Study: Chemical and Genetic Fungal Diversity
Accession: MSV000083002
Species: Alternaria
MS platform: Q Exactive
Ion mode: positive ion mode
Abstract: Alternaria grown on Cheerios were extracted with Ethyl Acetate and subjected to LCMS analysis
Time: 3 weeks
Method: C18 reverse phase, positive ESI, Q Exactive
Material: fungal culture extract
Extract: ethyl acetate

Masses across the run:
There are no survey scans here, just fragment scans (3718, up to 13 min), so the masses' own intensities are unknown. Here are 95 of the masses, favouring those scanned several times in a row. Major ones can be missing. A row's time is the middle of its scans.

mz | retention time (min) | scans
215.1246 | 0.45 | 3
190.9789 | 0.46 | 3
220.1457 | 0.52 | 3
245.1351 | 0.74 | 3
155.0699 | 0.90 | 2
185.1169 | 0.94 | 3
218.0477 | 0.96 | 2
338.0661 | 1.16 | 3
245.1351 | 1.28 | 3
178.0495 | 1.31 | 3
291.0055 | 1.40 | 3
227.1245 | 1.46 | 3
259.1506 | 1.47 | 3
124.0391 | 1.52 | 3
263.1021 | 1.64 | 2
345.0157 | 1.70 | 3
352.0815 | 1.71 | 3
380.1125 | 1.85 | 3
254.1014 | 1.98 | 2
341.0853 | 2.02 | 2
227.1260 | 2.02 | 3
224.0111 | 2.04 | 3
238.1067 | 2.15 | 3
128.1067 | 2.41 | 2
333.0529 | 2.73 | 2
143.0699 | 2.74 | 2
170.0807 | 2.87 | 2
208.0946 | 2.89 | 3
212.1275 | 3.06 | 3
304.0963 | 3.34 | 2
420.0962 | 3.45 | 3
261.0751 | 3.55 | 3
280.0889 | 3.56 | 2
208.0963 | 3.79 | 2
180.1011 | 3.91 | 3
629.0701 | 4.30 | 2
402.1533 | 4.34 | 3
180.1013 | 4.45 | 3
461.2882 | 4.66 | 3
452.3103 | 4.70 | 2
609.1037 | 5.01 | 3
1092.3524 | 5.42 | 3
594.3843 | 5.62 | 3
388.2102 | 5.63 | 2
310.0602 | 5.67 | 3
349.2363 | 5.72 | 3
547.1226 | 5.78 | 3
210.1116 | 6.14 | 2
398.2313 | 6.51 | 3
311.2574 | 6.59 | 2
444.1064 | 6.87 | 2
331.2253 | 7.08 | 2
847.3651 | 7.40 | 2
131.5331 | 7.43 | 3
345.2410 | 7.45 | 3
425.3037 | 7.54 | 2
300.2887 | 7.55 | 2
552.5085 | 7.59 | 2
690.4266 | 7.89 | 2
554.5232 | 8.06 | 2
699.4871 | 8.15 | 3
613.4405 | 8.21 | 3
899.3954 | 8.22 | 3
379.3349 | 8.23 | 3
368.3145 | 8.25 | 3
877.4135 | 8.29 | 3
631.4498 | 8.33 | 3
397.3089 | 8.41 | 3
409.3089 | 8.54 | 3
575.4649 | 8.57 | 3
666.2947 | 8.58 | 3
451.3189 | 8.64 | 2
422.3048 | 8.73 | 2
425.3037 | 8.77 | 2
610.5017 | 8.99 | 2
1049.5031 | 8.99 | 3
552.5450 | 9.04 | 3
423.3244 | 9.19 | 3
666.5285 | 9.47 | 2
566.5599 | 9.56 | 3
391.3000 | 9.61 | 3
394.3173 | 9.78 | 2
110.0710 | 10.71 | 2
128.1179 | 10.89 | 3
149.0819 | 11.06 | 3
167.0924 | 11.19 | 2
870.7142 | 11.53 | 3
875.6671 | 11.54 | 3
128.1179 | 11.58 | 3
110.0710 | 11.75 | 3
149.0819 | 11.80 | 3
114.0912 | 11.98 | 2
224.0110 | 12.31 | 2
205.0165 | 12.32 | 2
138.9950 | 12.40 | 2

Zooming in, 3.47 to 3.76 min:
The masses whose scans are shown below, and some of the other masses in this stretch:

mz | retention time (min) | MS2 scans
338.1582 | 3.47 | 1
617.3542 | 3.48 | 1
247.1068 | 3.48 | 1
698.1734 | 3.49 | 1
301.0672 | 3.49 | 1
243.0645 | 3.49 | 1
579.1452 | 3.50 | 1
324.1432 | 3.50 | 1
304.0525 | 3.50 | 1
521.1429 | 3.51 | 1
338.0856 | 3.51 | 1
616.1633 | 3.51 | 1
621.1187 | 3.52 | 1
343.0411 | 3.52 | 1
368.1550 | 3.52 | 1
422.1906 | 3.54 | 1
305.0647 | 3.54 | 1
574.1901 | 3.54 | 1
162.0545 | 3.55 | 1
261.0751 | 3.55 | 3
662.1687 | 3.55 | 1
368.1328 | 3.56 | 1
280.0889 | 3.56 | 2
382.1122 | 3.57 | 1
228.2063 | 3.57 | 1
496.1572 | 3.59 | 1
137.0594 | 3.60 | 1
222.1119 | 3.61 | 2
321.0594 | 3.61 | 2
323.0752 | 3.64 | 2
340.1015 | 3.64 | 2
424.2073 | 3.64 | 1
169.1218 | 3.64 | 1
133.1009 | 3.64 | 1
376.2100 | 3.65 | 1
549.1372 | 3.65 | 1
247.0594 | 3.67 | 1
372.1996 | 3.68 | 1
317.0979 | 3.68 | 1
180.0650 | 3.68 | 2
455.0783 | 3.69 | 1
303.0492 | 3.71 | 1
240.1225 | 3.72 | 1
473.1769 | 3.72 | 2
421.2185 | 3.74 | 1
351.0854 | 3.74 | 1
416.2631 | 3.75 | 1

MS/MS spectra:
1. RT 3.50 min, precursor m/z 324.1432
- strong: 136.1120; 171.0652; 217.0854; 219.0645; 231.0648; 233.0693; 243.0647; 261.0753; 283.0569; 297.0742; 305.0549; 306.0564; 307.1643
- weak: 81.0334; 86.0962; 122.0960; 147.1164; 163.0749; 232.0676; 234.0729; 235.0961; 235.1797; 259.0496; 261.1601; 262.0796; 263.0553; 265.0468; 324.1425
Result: Reads as metal adduct ion. (p = 0.55)

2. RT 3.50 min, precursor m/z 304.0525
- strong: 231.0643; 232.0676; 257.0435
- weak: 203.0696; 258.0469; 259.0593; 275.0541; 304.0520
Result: Best ion formula, uncertain: C15H11O7+. The selected precursor is its M+1 isotope peak. (p = 0.81)

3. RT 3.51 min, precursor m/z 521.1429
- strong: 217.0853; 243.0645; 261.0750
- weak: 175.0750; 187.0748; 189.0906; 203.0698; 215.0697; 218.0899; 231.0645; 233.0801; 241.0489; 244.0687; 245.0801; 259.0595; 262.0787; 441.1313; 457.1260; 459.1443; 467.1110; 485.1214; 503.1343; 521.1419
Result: Best ion formula, uncertain: C28H25O10+. (p = 0.81).
Peak assignments: 521.1419 C28H25O10+ precursor; 485.1214 C28H21O8+ (2 H2O lost); 457.1260 C27H21O7+ (CH2O2 + H2O lost); 261.0750 C14H13O5+; 259.0595 C14H11O5+; 245.0801 C14H13O4+; 243.0645 C14H11O4+; 233.0801 C13H13O4+; 231.0645 C13H11O4+; 217.0853 C13H13O3+; 215.0697 C13H11O3+; 187.0748 C12H11O2+

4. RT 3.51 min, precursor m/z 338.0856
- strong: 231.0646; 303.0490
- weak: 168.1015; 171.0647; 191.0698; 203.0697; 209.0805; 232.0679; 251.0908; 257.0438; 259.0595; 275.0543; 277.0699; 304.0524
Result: Tentatively alternarian acid, COc1cc(O)c(C(=O)O)c(-c2c(C)cc(C(=O)O)oc2=O)c1 or a related isomer (C15H12O8, [M+NH4]+). (p = 0.61).
Ranked candidates for C15H12O8 [M+NH4]+: alternarian acid, COc1cc(O)c(C(=O)O)c(-c2c(C)cc(C(=O)O)oc2=O)c1 41%; COc1cc(O)cc(-c2c(C)cc(C(=O)O)oc2=O)c1C(=O)O 6%; COc1cc(O)c2c(=O)oc(C(=O)O)c(C(C)=CC(=O)O)c2c1 5%; COc1cc(O)c(C(=O)O)c(-c2c(C)cc(=O)oc2C(=O)O)c1 3%; something else 45%
Peak assignments: 303.0490 C15H11O7+ (H2O + NH3 lost); 277.0699 C14H13O6+ (CH3NO2 lost); 259.0595 C14H11O5+ (CH5NO3 lost); 257.0438 C14H9O5+; 251.0908 C13H15O5+ (C2HNO3 lost); 231.0646 C13H11O4+; 191.0698 C11H11O3+

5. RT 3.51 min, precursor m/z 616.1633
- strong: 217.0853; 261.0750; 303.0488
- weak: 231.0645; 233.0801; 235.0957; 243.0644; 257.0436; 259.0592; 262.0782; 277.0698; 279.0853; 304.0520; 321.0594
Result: C29H30NO14+; most likely C29H26O14 as [M+NH4]+. No structure assigned. A better scan would help confirm this. (p = 0.78).
Peak assignments: 321.0594 C15H13O8+; 303.0488 C15H11O7+; 279.0853 C14H15O6+; 277.0698 C14H13O6+; 261.0750 C14H13O5+; 257.0436 C14H9O5+; 243.0644 C14H11O4+; 235.0957 C13H15O4+; 231.0645 C13H11O4+; 217.0853 C13H13O3+

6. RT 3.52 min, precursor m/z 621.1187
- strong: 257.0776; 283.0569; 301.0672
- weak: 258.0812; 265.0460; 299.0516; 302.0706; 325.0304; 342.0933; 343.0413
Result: Appears at about the same time as scan 5, and together they fit one molecule, C29H26O14, as [M+NH4]+ there and [M+Na]+ here. The ion is then C29H26NaO14+.
Peak assignments: 343.0413 C15H12NaO8+; 301.0672 C14H14NaO6+; 299.0516 C14H12NaO6+; 283.0569 C14H12NaO5+; 257.0776 C13H14NaO4+

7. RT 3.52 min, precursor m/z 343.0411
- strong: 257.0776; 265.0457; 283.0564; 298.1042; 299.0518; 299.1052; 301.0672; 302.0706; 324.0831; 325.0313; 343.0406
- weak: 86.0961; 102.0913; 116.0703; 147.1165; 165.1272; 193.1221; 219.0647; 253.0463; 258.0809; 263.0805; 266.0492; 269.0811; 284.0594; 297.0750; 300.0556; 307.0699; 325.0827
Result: Elutes with scan 4, and the two masses fit one molecule, C15H12O8, as [M+NH4]+ there and [M+Na]+ here. That would make the ion C15H12NaO8+.

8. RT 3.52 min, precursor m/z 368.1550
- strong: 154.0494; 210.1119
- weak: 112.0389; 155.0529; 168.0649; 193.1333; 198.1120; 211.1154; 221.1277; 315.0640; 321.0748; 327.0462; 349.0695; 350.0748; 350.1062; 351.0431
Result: Fragments with one fitting formula: 168.0649 C8H10NO3+, 154.0494 C7H8NO3+, 112.0389 C5H6NO2+.

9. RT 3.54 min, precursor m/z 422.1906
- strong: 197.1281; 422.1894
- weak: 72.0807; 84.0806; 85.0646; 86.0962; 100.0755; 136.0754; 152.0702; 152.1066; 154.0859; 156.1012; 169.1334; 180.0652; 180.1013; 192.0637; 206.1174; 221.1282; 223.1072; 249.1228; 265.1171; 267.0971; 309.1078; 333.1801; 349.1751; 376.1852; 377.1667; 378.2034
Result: Ion formula C20H28N3O7+; adduct and structure open. (p = 0.97).
Peak assignments: 422.1894 C20H28N3O7+ precursor; 376.1852 C19H26N3O5+ (CH2O2 lost); 349.1751 C18H25N2O5+ (C2H3NO2 lost); 333.1801 C18H25N2O4+ (C2H3NO3 lost); 309.1078 C14H17N2O6+; 267.0971 C12H15N2O5+; 265.1171 C13H17N2O4+; 249.1228 C13H17N2O3+; 223.1072 C11H15N2O3+; 221.1282 C12H17N2O2+; 206.1174 C12H16NO2+; 197.1281 C10H17N2O2+; 180.1013 C10H14NO2+; 180.0652 C9H10NO3+; 169.1334 C9H17N2O+; 156.1012 C8H14NO2+; 154.0859 C8H12NO2+; 152.1066 C9H14NO+; 152.0702 C8H10NO2+; 136.0754 C8H10NO+; 100.0755 C5H10NO+; 86.0962 C5H12N+; 85.0646 C5H9O+; 84.0806 C5H10N+; 72.0807 C4H10N+

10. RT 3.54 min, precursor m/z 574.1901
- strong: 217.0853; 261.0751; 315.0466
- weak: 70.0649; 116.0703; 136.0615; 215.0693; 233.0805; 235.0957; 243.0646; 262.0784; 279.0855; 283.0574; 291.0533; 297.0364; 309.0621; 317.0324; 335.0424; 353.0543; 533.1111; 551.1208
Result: Ion formula C28H32NO12+; adduct and structure open. This ion alone may not settle the call. (p = 0.93).
Peak assignments: 279.0855 C14H15O6+; 261.0751 C14H13O5+; 243.0646 C14H11O4+; 235.0957 C13H15O4+; 233.0805 C13H13O4+; 217.0853 C13H13O3+

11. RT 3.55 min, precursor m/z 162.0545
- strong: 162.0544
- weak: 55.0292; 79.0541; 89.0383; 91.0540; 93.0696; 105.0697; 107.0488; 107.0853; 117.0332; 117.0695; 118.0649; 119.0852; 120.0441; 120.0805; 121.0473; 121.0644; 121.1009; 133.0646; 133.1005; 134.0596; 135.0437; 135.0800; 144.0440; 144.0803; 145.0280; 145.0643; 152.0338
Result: C9H8NO2+; most likely C9H7NO2 as [M+H]+. No structure assigned. (p = 0.84).
Ranked candidates for C9H9NO3 [M+H-H2O]+: 3-(3,4-dihydroxyphenyl)prop-2-enamide, NC(=O)C=Cc1ccc(O)c(O)c1 14%; N-[(E)-2-(2,4-dihydroxyphenyl)ethenyl]formamide, O=CNC=Cc1ccc(O)cc1O 5%; something else 81%
Peak assignments: 162.0544 C9H8NO2+ precursor; 145.0280 C9H5O2+ (NH3 lost); 144.0440 C9H6NO+ (H2O lost); 135.0437 C8H7O2+ (HCN lost); 134.0596 C8H8NO+ (CO lost); 120.0441 C7H6NO+ (C2H2O lost); 118.0649 C8H8N+ (CO2 lost); 117.0332 C8H5O+ (CH3NO lost); 107.0488 C7H7O+ (C2HNO lost); 91.0540 C7H7+ (C2HNO2 lost); 89.0383 C7H5+ (C2H3NO2 lost); 79.0541 C6H7+ (C3HNO2 lost)

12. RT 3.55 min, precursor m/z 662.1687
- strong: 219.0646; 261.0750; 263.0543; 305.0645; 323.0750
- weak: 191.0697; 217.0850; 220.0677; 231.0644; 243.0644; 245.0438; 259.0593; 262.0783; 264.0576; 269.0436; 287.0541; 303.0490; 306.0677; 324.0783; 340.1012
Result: Best ion formula, uncertain: C30H32NO16+. This ion alone may not settle the call. (p = 0.70).
Peak assignments: 323.0750 C15H15O8+; 305.0645 C15H13O7+; 303.0490 C15H11O7+; 287.0541 C15H11O6+; 269.0436 C15H9O5+; 263.0543 C13H11O6+; 261.0750 C14H13O5+; 245.0438 C13H9O5+; 243.0644 C14H11O4+; 219.0646 C12H11O4+

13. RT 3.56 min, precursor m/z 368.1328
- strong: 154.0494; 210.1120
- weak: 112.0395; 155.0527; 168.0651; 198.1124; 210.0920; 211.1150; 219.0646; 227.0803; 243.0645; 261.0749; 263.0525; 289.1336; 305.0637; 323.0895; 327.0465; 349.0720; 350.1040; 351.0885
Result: Best ion formula, uncertain: C17H22NO8+. A better scan would help confirm this. (p = 0.81).
Peak assignments: 305.0637 C15H13O7+; 261.0749 C14H13O5+; 210.1120 C11H16NO3+; 198.1124 C10H16NO3+; 168.0651 C8H10NO3+; 154.0494 C7H8NO3+

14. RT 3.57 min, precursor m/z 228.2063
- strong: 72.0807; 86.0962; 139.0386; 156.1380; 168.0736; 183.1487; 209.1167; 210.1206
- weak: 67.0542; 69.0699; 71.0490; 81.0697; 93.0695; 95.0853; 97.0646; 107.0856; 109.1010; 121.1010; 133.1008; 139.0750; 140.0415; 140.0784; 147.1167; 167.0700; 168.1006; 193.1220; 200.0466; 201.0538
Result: Ion formula C12H26N3O+; adduct and structure open. A better scan would help confirm this. (p = 0.94).
Peak assignments: 183.1487 C10H19N2O+ (C2H7N lost); 156.1380 C9H18NO+ (C3H8N2 lost); 121.1010 C9H13+; 109.1010 C8H13+; 107.0856 C8H11+; 97.0646 C6H9O+; 95.0853 C7H11+; 93.0695 C7H9+; 86.0962 C5H12N+; 81.0697 C6H9+; 72.0807 C4H10N+; 71.0490 C4H7O+; 69.0699 C5H9+; 67.0542 C5H7+

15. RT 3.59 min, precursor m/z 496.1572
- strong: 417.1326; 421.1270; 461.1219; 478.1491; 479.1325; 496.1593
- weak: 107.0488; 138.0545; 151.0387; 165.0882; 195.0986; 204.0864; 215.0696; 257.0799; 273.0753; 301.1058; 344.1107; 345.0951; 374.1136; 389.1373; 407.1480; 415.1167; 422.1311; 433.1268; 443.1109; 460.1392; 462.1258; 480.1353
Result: Ion formula C26H26NO9+; adduct and structure open. (p = 0.93).
Peak assignments: 496.1593 C26H26NO9+ precursor; 479.1325 C26H23O9+ (NH3 lost); 478.1491 C26H24NO8+ (H2O lost); 461.1219 C26H21O8+ (H2O + NH3 lost); 460.1392 C26H22NO7+ (2 H2O lost); 443.1109 C26H19O7+ (2 H2O + NH3 lost); 433.1268 C25H21O7+ (CH5NO2 lost); 421.1270 C24H21O7+ (C2H5NO2 lost); 417.1326 C25H21O6+ (CH5NO3 lost); 415.1167 C25H19O6+; 407.1480 C24H23O6+ (C2H3NO3 lost); 389.1373 C24H21O5+; 345.0951 C18H17O7+; 301.1058 C17H17O5+; 273.0753 C15H13O5+; 257.0799 C15H13O4+; 215.0696 C13H11O3+; 204.0864 C8H14NO5+; 151.0387 C8H7O3+; 138.0545 C7H8NO2+; 107.0488 C7H7O+

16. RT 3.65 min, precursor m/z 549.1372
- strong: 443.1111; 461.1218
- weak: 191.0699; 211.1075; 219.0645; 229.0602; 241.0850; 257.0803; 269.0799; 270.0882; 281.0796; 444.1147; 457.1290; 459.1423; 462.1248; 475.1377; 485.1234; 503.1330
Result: C29H25O11+; most likely C29H24O11 as [M+H]+. No structure assigned. (p = 0.85).
Peak assignments: 503.1330 C28H23O9+ (CH2O2 lost); 475.1377 C27H23O8+ (C2H2O3 lost); 461.1218 C26H21O8+ (C3H4O3 lost); 459.1423 C27H23O7+ (C2H2O4 lost); 443.1111 C26H19O7+; 281.0796 C17H13O4+; 269.0799 C16H13O4+; 219.0645 C12H11O4+; 191.0699 C11H11O3+

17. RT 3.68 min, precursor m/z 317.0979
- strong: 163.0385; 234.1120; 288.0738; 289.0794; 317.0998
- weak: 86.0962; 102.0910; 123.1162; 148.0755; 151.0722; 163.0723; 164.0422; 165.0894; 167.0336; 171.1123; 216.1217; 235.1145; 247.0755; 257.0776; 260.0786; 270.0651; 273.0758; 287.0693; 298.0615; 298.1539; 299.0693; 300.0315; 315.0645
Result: Fragments with one fitting formula: 102.0910 C5H12NO+, 86.0962 C5H12N+.

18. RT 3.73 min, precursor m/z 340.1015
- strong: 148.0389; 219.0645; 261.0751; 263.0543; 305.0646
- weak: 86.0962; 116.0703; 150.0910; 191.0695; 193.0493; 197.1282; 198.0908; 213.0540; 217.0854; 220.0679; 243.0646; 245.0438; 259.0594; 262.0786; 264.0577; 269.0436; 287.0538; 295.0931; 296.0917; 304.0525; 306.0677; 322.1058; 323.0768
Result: Ion formula C15H18NO8+; adduct and structure open. (p = 1.00).
Peak assignments: 305.0646 C15H13O7+ (H2O + NH3 lost); 287.0538 C15H11O6+ (2 H2O + NH3 lost); 269.0436 C15H9O5+; 263.0543 C13H11O6+ (C2H7NO2 lost); 261.0751 C14H13O5+ (CH5NO3 lost); 245.0438 C13H9O5+; 243.0646 C14H11O4+; 219.0645 C12H11O4+; 217.0854 C13H13O3+; 213.0540 C13H9O3+; 191.0695 C11H11O3+; 150.0910 C9H12NO+

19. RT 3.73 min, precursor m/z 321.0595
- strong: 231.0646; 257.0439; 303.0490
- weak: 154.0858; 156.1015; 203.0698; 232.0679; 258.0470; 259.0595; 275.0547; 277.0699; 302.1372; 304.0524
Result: Ion formula C15H13O8+; adduct and structure open. (p = 1.00). Likely class: Benzene and substituted derivatives. Possibly formed in the source.
Peak assignments: 303.0490 C15H11O7+ (H2O lost); 277.0699 C14H13O6+ (CO2 lost); 275.0547 C14H11O6+ (CH2O2 lost); 259.0595 C14H11O5+ (CH2O3 lost); 257.0439 C14H9O5+ (CH2O2 + H2O lost); 231.0646 C13H11O4+ (C2H2O4 lost); 203.0698 C12H11O3+

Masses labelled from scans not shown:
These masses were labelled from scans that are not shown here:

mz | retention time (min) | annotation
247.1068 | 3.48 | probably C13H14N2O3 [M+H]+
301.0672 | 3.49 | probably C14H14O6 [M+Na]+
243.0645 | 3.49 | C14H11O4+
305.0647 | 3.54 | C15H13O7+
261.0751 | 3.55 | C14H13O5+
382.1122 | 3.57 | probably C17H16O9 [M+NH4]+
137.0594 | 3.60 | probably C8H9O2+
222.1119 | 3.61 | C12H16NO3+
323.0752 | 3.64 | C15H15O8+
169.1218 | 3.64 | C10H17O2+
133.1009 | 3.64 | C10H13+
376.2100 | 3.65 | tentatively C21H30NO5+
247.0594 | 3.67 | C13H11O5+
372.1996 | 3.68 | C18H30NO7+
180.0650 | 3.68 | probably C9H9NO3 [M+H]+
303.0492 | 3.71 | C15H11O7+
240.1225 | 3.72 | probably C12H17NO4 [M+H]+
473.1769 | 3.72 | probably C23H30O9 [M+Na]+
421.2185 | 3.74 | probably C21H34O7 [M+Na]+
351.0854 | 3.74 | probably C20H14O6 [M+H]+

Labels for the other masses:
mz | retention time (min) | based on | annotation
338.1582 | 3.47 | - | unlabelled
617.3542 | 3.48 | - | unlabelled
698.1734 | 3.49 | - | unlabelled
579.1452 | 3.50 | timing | probably [2M+Na]+ of the molecule that gives 301.0672 (C14H14O6)
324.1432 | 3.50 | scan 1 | probably a metal adduct ion
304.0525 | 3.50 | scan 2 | perhaps an isotope peak of C15H11O7+
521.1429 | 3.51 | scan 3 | tentatively C28H25O10+
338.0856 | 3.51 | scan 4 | tentatively alternarian acid or an isomer, C15H12O8 [M+NH4]+
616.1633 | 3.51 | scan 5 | probably C29H26O14 [M+NH4]+
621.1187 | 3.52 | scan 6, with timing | probably [M+Na]+ of the molecule that gives 616.1633 (C29H26O14)
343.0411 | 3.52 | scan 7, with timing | probably [M+Na]+ of the molecule that gives 338.0856 (tentatively alternarian acid or an isomer)
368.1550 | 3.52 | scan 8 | unlabelled
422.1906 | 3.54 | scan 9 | C20H28N3O7+
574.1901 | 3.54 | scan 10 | probably C28H32NO12+
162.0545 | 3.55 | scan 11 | probably C9H7NO2 [M+H]+
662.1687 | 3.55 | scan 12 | tentatively C30H32NO16+
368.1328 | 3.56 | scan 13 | tentatively C17H22NO8+
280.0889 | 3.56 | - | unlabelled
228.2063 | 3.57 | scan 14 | probably C12H26N3O+
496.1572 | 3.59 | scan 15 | C26H26NO9+
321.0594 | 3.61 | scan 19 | C15H13O8+
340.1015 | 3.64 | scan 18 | C15H18NO8+
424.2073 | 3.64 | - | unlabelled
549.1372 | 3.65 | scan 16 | probably C29H24O11 [M+H]+
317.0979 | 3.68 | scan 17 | unlabelled
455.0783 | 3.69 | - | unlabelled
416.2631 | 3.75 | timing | probably [M+NH4]+ of the molecule that gives 421.2185 (C21H34O7)

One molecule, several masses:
- At 3.49 min, 2 masses probably come from one molecule, C14H14O6: 301.0672 [M+Na]+ and 579.1452 [2M+Na]+.
- At 3.51 min, 2 masses probably come from one molecule, tentatively alternarian acid or an isomer (C15H12O8): 338.0856 [M+NH4]+ and 343.0411 [M+Na]+.
- At 3.51 min, 2 masses probably come from one molecule, C29H26O14: 616.1633 [M+NH4]+ and 621.1187 [M+Na]+.
- At 3.74 min, 2 masses probably come from one molecule, C21H34O7: 421.2185 [M+Na]+ and 416.2631 [M+NH4]+.